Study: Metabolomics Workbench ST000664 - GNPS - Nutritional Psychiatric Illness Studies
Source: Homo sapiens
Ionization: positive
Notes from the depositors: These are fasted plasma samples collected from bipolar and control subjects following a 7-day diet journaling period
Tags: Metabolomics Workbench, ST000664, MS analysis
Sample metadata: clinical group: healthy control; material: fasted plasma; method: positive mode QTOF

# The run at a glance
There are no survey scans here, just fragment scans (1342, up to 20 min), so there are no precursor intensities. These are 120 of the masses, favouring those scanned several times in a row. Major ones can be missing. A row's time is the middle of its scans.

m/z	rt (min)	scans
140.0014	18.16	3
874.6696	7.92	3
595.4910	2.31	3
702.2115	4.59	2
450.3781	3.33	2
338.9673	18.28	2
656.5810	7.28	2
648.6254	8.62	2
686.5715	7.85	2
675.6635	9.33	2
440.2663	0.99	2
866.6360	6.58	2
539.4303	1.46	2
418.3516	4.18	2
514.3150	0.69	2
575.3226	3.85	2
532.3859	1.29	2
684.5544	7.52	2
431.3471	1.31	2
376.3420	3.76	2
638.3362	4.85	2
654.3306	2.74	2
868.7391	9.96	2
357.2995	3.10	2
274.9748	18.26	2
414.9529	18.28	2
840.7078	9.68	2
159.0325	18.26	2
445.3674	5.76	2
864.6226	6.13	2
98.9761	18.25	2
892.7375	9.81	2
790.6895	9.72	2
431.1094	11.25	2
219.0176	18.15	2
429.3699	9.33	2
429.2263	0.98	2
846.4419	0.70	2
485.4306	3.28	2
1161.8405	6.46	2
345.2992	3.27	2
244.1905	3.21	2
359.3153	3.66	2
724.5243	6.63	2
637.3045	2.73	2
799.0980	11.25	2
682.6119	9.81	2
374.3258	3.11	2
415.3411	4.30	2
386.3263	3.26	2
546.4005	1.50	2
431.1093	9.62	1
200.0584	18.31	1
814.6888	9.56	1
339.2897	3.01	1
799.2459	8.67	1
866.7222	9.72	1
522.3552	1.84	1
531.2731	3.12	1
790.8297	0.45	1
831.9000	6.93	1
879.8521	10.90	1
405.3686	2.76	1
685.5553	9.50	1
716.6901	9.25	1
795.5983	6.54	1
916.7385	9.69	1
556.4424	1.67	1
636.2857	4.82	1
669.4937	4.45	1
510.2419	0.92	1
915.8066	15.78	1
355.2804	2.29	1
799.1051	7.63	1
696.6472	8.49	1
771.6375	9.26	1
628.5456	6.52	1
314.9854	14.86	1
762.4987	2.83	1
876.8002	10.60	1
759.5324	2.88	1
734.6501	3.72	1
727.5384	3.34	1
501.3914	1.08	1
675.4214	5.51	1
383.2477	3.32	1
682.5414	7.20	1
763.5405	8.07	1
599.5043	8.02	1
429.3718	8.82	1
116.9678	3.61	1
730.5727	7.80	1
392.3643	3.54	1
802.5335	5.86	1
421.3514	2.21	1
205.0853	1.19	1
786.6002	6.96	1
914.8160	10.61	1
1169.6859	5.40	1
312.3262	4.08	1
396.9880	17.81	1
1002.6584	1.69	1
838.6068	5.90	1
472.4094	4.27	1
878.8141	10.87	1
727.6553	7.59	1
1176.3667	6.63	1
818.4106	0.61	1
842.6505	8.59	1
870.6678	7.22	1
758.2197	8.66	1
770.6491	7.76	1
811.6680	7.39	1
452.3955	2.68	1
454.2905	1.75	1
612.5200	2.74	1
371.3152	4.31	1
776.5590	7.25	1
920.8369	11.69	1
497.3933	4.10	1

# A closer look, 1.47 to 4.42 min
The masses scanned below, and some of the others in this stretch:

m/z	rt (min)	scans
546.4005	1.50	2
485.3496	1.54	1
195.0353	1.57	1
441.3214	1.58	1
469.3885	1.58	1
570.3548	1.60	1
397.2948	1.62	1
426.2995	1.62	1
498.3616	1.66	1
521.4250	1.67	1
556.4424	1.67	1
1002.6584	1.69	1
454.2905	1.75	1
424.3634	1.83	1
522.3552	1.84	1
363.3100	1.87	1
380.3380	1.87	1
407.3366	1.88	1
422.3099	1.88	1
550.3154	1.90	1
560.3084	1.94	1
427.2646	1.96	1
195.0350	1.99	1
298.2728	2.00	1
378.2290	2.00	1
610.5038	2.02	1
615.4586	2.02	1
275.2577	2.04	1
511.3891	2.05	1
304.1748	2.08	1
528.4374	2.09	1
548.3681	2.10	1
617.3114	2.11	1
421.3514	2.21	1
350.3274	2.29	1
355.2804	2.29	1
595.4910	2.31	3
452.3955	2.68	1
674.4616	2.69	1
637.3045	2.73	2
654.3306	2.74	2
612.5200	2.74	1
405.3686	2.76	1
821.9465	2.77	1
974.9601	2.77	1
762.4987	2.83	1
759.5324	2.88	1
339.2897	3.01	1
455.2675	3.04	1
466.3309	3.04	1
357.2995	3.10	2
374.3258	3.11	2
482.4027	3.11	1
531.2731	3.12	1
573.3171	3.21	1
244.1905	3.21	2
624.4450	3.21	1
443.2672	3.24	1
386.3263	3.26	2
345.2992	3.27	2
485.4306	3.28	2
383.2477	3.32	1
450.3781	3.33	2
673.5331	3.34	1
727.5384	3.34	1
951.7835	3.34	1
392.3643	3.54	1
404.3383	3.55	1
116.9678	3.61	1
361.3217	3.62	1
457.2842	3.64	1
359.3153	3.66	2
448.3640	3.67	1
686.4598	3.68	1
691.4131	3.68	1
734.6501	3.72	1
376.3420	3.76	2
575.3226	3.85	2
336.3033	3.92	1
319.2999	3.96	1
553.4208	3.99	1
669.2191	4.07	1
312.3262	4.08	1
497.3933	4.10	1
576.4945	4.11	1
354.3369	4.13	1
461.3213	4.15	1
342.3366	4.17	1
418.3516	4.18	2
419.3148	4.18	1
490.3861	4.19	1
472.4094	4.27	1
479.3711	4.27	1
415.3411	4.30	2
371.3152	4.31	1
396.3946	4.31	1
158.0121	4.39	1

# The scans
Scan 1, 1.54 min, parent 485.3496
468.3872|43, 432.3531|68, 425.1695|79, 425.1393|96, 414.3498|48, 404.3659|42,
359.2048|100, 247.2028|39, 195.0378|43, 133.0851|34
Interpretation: No formula scored well. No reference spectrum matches.

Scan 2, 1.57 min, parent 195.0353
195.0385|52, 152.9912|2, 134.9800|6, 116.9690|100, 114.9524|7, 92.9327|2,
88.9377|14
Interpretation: Likely inorganic or metal-containing ion. Estimated probability 0.80.

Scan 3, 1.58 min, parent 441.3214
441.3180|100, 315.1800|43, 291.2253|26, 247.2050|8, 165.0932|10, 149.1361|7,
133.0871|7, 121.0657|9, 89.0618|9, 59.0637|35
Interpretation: Low-mass fragments fit 133.0871 C6H13O3+, 121.0657 C8H9O+. Commonly read as 133.0871 (polyethylene glycol unit), though other structures fit. No formula scored well. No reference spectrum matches.

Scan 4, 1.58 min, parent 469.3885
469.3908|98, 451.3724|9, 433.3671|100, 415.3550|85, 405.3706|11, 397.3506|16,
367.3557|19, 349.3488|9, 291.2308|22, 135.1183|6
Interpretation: Ion formula C28H53O5+; adduct and structure open. A better scan would help confirm this.

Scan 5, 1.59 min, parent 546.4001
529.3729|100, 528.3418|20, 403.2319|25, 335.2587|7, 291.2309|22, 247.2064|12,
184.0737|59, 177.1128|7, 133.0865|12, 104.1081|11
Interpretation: Low-mass fragments fit 104.1081 C5H14NO+. No formula scored well. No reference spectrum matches.

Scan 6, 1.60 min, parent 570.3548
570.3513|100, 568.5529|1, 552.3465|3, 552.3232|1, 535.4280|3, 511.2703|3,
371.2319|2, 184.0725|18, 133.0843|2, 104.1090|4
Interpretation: Precursor loses H2O to 552.3465. No formula scored well. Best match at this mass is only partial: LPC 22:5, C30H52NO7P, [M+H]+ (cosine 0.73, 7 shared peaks).

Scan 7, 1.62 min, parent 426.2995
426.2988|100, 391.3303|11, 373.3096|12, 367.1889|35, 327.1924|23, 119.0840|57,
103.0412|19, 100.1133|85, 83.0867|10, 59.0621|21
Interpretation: Low-mass fragments fit 100.1133 C6H14N+, 83.0867 C6H11+. No formula scored well. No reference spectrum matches.

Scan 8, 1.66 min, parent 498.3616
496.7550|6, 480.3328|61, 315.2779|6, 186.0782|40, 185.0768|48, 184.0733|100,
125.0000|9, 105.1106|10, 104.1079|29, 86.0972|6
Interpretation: Low-mass fragments fit 104.1079 C5H14NO+, 86.0972 C5H12N+. Commonly read as 104.1079 (choline), though other structures fit. No formula scored well. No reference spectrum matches.

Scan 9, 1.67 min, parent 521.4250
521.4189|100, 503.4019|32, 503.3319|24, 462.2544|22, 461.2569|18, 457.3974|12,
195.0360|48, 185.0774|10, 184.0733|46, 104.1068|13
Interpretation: Low-mass fragments fit 104.1068 C5H14NO+. Commonly read as 104.1068 (choline), though other structures fit. No formula scored well. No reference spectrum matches.

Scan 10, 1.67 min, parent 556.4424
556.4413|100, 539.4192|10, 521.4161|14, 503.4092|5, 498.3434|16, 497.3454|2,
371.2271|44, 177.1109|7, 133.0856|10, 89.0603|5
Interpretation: Tentatively Octaethylene glycol monododecyl ether, CCCCCCCCCCCCOCCOCCOCCOCCOCCOCCOCCOCCO or a related isomer (C28H58O9, [M+NH4]+). Estimated probability 0.60.
Annotated peaks: m/z 89.0603 C4H9O2+; m/z 133.0856 C6H13O3+; m/z 371.2271 C16H35O9+; m/z 539.4192 C28H59O9+; m/z 556.4413 C28H62NO9+ precursor

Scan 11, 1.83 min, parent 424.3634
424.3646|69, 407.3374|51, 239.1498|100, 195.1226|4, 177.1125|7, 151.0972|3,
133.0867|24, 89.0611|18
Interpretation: Likely Laureth-5, CCCCCCCCCCCCOCCOCCOCCOCCOCCO or a close isomer (C22H46O6, [M+NH4]+). Estimated probability 0.78.
Annotated peaks: m/z 239.1498 C10H23O6+; m/z 407.3374 C22H47O6+; m/z 424.3646 C22H50NO6+ precursor

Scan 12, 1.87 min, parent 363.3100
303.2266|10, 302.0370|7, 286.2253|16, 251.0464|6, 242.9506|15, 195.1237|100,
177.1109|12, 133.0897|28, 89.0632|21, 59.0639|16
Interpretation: No formula scored well. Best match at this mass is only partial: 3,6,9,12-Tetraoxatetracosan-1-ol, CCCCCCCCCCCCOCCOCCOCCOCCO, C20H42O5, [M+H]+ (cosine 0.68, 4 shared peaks).

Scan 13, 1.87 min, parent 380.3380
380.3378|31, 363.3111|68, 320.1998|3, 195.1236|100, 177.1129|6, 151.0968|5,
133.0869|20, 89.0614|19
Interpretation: Likely 3,6,9,12-Tetraoxatetracosan-1-ol, CCCCCCCCCCCCOCCOCCOCCOCCO or a close isomer (C20H42O5, [M+NH4]+). Estimated probability 0.79. Likely class: Organooxygen compounds.
Annotated peaks: m/z 151.0968 C6H15O4+; m/z 195.1236 C8H19O5+; m/z 363.3111 C20H43O5+; m/z 380.3378 C20H46NO5+ precursor

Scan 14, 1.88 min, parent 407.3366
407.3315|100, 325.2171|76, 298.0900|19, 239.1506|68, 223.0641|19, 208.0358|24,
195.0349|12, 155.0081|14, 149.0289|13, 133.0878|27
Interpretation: Comes out with scan 11, and together they fit one molecule, C22H46O6, as [M+NH4]+ there and [M+H]+ here. Going by this scan only: No formula scored well. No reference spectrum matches.

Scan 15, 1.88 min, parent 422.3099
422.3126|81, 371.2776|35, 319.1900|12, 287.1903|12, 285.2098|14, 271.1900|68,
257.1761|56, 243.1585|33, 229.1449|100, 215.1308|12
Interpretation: No formula scored well. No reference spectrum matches.

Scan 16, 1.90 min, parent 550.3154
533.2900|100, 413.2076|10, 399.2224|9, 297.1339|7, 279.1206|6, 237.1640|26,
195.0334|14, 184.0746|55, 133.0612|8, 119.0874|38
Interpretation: Precursor loses NH3 to 533.2900. No formula scored well. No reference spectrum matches.

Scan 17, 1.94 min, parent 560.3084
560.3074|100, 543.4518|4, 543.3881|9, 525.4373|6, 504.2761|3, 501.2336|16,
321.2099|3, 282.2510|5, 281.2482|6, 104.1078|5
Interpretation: Low-mass fragments fit 104.1078 C5H14NO+. Commonly read as 104.1078 (choline), though other structures fit. No formula scored well. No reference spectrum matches.

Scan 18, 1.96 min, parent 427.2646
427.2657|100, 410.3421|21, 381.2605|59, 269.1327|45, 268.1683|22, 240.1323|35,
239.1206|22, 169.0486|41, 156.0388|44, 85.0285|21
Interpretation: Precursor loses CH2O2 to 381.2605. Low-mass fragments fit 85.0285 C4H5O2+. No formula scored well. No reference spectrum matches.

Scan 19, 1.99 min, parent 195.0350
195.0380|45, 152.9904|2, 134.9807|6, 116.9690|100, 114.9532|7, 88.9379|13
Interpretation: Likely inorganic or metal-containing ion. Estimated probability 0.80.

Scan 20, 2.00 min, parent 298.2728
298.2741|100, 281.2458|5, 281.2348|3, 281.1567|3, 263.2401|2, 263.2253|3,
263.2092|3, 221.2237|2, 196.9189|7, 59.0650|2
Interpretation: Ion formula C18H36NO2+; adduct and structure open.

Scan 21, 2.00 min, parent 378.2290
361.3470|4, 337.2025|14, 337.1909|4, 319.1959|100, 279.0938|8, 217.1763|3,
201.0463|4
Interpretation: No formula scored well. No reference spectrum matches.

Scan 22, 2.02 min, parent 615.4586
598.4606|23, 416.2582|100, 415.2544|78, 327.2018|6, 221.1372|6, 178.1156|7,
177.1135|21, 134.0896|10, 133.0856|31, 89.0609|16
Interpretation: Ion formula C36H64NaO6+; adduct and structure open. Another ion of the same compound would help confirm this.

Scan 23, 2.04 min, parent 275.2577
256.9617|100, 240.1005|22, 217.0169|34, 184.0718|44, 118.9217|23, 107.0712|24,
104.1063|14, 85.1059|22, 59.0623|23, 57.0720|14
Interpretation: Low-mass fragments fit 107.0712 C4H11O3+. No formula scored well. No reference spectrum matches.

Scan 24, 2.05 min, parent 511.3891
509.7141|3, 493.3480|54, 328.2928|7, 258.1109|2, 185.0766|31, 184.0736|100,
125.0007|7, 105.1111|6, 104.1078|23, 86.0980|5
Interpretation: C25H56N2O6P+; most likely C25H52NO6P as [M+NH4]+. No structure assigned. Estimated probability 0.75.
Annotated peaks: m/z 104.1078 C5H14NO+; m/z 125.0007 C2H6O4P+; m/z 184.0736 C5H15NO4P+

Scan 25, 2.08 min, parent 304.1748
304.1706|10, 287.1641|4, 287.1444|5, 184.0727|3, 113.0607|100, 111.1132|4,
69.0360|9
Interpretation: Best ion formula, uncertain: C14H26NO6+. This spectrum alone may not be enough to confirm it. Estimated probability 0.70.
Structure candidates for C14H22O6 [M+NH4]+, most likely first: C=C(C)C(=O)OCCOCCOCCOC(=O)C(=C)C: 0.38; not listed: 0.62
Annotated peaks: m/z 113.0607 C6H9O2+

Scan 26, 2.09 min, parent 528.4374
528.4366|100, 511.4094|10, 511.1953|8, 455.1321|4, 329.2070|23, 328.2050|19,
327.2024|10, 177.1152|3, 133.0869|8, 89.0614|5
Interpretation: Best ion formula, uncertain: C27H60NO8+. The selected precursor is its M+2 isotope peak.

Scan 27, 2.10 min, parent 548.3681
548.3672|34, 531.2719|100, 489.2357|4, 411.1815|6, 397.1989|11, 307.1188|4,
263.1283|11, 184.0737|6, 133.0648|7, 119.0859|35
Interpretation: Ion formula C28H55NO7P+; adduct and structure open.

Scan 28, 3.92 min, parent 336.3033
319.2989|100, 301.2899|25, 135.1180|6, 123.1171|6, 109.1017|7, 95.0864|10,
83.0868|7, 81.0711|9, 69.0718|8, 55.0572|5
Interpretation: Low-mass fragments fit 135.1180 C10H15+, 123.1171 C9H15+, 109.1017 C8H13+, 95.0864 C7H11+, 83.0868 C6H11+, 81.0711 C6H9+. No formula scored well. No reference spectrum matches.

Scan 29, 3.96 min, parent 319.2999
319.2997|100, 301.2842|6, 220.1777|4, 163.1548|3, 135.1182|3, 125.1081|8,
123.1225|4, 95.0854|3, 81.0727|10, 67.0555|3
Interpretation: Best ion formula, uncertain: C22H39O+.

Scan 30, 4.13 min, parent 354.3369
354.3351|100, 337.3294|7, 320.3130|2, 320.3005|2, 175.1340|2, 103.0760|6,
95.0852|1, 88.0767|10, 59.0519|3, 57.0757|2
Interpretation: Best ion formula, uncertain: C22H44NO2+. A better scan would help confirm this. Estimated probability 0.78.
Structure candidates for C22H43NO2 [M+H]+, most likely first: 1-morpholin-4-yloctadecan-1-one, CCCCCCCCCCCCCCCCCC(=O)N1CCOCC1: 0.09; 16-methyl-1-morpholin-4-ylheptadecan-1-one, CC(C)CCCCCCCCCCCCCCC(=O)N1CCOCC1: 0.06; not listed: 0.85
Annotated peaks: m/z 88.0767 C4H10NO+; m/z 95.0852 C7H11+; m/z 103.0760 C5H11O2+; m/z 354.3351 C22H44NO2+ precursor

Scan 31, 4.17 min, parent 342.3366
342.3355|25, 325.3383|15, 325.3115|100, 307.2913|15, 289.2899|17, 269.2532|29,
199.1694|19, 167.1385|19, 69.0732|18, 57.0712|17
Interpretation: Ion formula C21H44NO2+; adduct and structure open. A better scan would help confirm this.

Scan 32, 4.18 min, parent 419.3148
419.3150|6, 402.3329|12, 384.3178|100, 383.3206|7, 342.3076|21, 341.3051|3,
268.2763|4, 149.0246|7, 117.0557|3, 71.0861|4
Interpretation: Ion formula C26H43O4+; adduct and structure open. A better scan would help confirm this. Some main peaks are unassigned, so the spectrum may be mixed.

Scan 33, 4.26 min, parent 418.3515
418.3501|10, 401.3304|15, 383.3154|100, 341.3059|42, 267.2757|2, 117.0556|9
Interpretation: C23H48NO5+; most likely C23H44O5 as [M+NH4]+. No structure assigned. Estimated probability 0.99.
Annotated peaks: m/z 117.0556 C5H9O3+; m/z 341.3059 C21H41O3+; m/z 383.3154 C23H43O4+; m/z 418.3501 C23H48NO5+ precursor

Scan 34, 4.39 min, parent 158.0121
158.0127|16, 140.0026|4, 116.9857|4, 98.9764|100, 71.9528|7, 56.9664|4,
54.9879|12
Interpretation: Likely inorganic or metal-containing ion. Estimated probability 0.80.

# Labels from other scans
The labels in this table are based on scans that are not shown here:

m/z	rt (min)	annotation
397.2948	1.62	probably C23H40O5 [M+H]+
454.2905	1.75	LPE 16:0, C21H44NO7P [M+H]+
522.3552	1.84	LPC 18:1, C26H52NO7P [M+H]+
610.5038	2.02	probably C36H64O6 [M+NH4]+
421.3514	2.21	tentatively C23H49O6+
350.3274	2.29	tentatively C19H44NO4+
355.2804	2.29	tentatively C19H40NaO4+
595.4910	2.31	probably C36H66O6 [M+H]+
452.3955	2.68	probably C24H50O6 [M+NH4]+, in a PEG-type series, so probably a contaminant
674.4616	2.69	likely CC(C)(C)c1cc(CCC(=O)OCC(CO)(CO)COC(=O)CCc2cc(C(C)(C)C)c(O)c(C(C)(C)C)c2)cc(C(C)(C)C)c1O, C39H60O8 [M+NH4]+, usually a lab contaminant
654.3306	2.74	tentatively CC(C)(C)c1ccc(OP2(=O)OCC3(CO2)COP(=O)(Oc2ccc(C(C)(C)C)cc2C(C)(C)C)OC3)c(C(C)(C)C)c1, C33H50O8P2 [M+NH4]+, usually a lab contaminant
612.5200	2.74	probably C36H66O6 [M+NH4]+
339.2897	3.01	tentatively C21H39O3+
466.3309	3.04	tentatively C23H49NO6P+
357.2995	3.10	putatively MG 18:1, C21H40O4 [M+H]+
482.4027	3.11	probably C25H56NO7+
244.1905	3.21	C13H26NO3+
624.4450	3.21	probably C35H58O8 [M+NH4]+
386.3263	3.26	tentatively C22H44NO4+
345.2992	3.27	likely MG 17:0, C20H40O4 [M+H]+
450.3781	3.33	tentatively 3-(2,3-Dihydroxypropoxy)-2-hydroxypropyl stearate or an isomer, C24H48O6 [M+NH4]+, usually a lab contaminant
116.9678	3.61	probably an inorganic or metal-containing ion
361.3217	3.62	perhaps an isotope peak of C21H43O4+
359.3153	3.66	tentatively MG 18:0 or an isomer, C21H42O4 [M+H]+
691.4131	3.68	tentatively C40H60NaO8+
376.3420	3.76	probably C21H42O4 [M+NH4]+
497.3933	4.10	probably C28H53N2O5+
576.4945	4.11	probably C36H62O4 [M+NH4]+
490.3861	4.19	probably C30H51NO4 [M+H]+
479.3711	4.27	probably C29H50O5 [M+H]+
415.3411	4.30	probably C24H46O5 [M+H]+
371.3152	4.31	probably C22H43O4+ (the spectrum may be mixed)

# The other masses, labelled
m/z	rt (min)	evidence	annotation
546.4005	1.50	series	probably an ethoxylated polymer, in a series with steps of C2H4O
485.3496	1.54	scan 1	no label
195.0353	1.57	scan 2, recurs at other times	probably an inorganic or metal-containing ion (perhaps background, or a peak's tail)
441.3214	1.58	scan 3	no label
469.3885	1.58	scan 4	probably C28H53O5+
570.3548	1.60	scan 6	no label
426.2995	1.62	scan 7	no label
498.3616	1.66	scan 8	no label
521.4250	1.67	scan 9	no label
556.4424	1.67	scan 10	tentatively Octaethylene glycol monododecyl ether or an isomer, C28H58O9 [M+NH4]+, usually a lab contaminant
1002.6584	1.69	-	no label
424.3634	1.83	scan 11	likely Laureth-5 or an isomer, C22H46O6 [M+NH4]+, usually a lab contaminant
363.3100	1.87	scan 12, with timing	probably [M+H]+ of the molecule that gives 380.3380 (likely 3,6,9,12-Tetraoxatetracosan-1-ol or an isomer), usually a lab contaminant
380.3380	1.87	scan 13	likely 3,6,9,12-Tetraoxatetracosan-1-ol or an isomer, C20H42O5 [M+NH4]+, usually a lab contaminant
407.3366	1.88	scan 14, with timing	probably [M+H]+ of the molecule that gives 424.3634 (likely Laureth-5 or an isomer), usually a lab contaminant
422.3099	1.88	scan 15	no label
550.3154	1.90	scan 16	no label
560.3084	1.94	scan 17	no label
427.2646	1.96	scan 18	no label
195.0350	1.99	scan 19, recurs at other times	probably an inorganic or metal-containing ion (perhaps background, or a peak's tail)
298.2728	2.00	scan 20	probably C18H36NO2+
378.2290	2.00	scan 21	no label
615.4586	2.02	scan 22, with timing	probably [M+Na]+ of the molecule that gives 610.5038 (C36H64O6)
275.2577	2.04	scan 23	no label
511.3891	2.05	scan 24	probably C25H52NO6P [M+NH4]+
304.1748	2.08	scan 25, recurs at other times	tentatively C14H26NO6+ (perhaps background, or a peak's tail)
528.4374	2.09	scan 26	perhaps an isotope peak of C27H60NO8+
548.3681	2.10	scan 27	probably C28H55NO7P+
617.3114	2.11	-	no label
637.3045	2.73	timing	probably [M+H]+ of the molecule that gives 654.3306 (C33H50O8P2), usually a lab contaminant
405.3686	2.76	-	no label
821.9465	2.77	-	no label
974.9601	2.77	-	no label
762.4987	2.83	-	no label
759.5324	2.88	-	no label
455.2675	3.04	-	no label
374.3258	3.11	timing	probably [M+NH4]+ of the molecule that gives 357.2995 (putatively MG 18:1)
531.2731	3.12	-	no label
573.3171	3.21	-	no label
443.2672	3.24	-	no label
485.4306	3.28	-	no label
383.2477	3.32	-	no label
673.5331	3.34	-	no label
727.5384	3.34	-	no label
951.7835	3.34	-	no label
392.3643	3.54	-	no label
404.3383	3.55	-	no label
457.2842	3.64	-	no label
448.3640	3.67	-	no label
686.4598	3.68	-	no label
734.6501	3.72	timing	probably [2M+NH4]+ of the molecule that gives 359.3153 (tentatively MG 18:0 or an isomer)
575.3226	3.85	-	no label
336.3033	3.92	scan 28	no label
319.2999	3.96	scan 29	tentatively C22H39O+
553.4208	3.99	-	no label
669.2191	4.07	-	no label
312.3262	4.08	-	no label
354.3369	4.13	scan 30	tentatively C22H44NO2+
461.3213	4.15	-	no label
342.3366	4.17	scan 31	probably C21H44NO2+
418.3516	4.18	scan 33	probably C23H44O5 [M+NH4]+
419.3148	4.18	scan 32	probably C26H43O4+ (the spectrum may be mixed)
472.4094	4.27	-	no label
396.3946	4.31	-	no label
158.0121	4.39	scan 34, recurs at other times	probably an inorganic or metal-containing ion (perhaps background, or a peak's tail)

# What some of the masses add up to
- At 1.83 min, 2 masses probably come from one molecule, likely Laureth-5 or an isomer (C22H46O6), usually a lab contaminant: 424.3634 [M+NH4]+ and 407.3366 [M+H]+.
- At 1.87 min, 2 masses probably come from one molecule, likely 3,6,9,12-Tetraoxatetracosan-1-ol or an isomer (C20H42O5), usually a lab contaminant: 380.3380 [M+NH4]+ and 363.3100 [M+H]+.
- At 2.02 min, 2 masses probably come from one molecule, C36H64O6: 610.5038 [M+NH4]+ and 615.4586 [M+Na]+.
- At 2.74 min, 2 masses probably come from one molecule, tentatively CC(C)(C)c1ccc(OP2(=O)OCC3(CO2)COP(=O)(Oc2ccc(C(C)(C)C)cc2C(C)(C)C)OC3)c(C(C)(C)C)c1 (C33H50O8P2), usually a lab contaminant: 654.3306 [M+NH4]+ and 637.3045 [M+H]+.
- At 3.10 min, 2 masses probably come from one molecule, putatively MG 18:1 (C21H40O4): 357.2995 [M+H]+ and 374.3258 [M+NH4]+.
- At 3.66 min, 2 masses probably come from one molecule, tentatively MG 18:0 or an isomer (C21H42O4): 359.3153 [M+H]+ and 734.6501 [2M+NH4]+.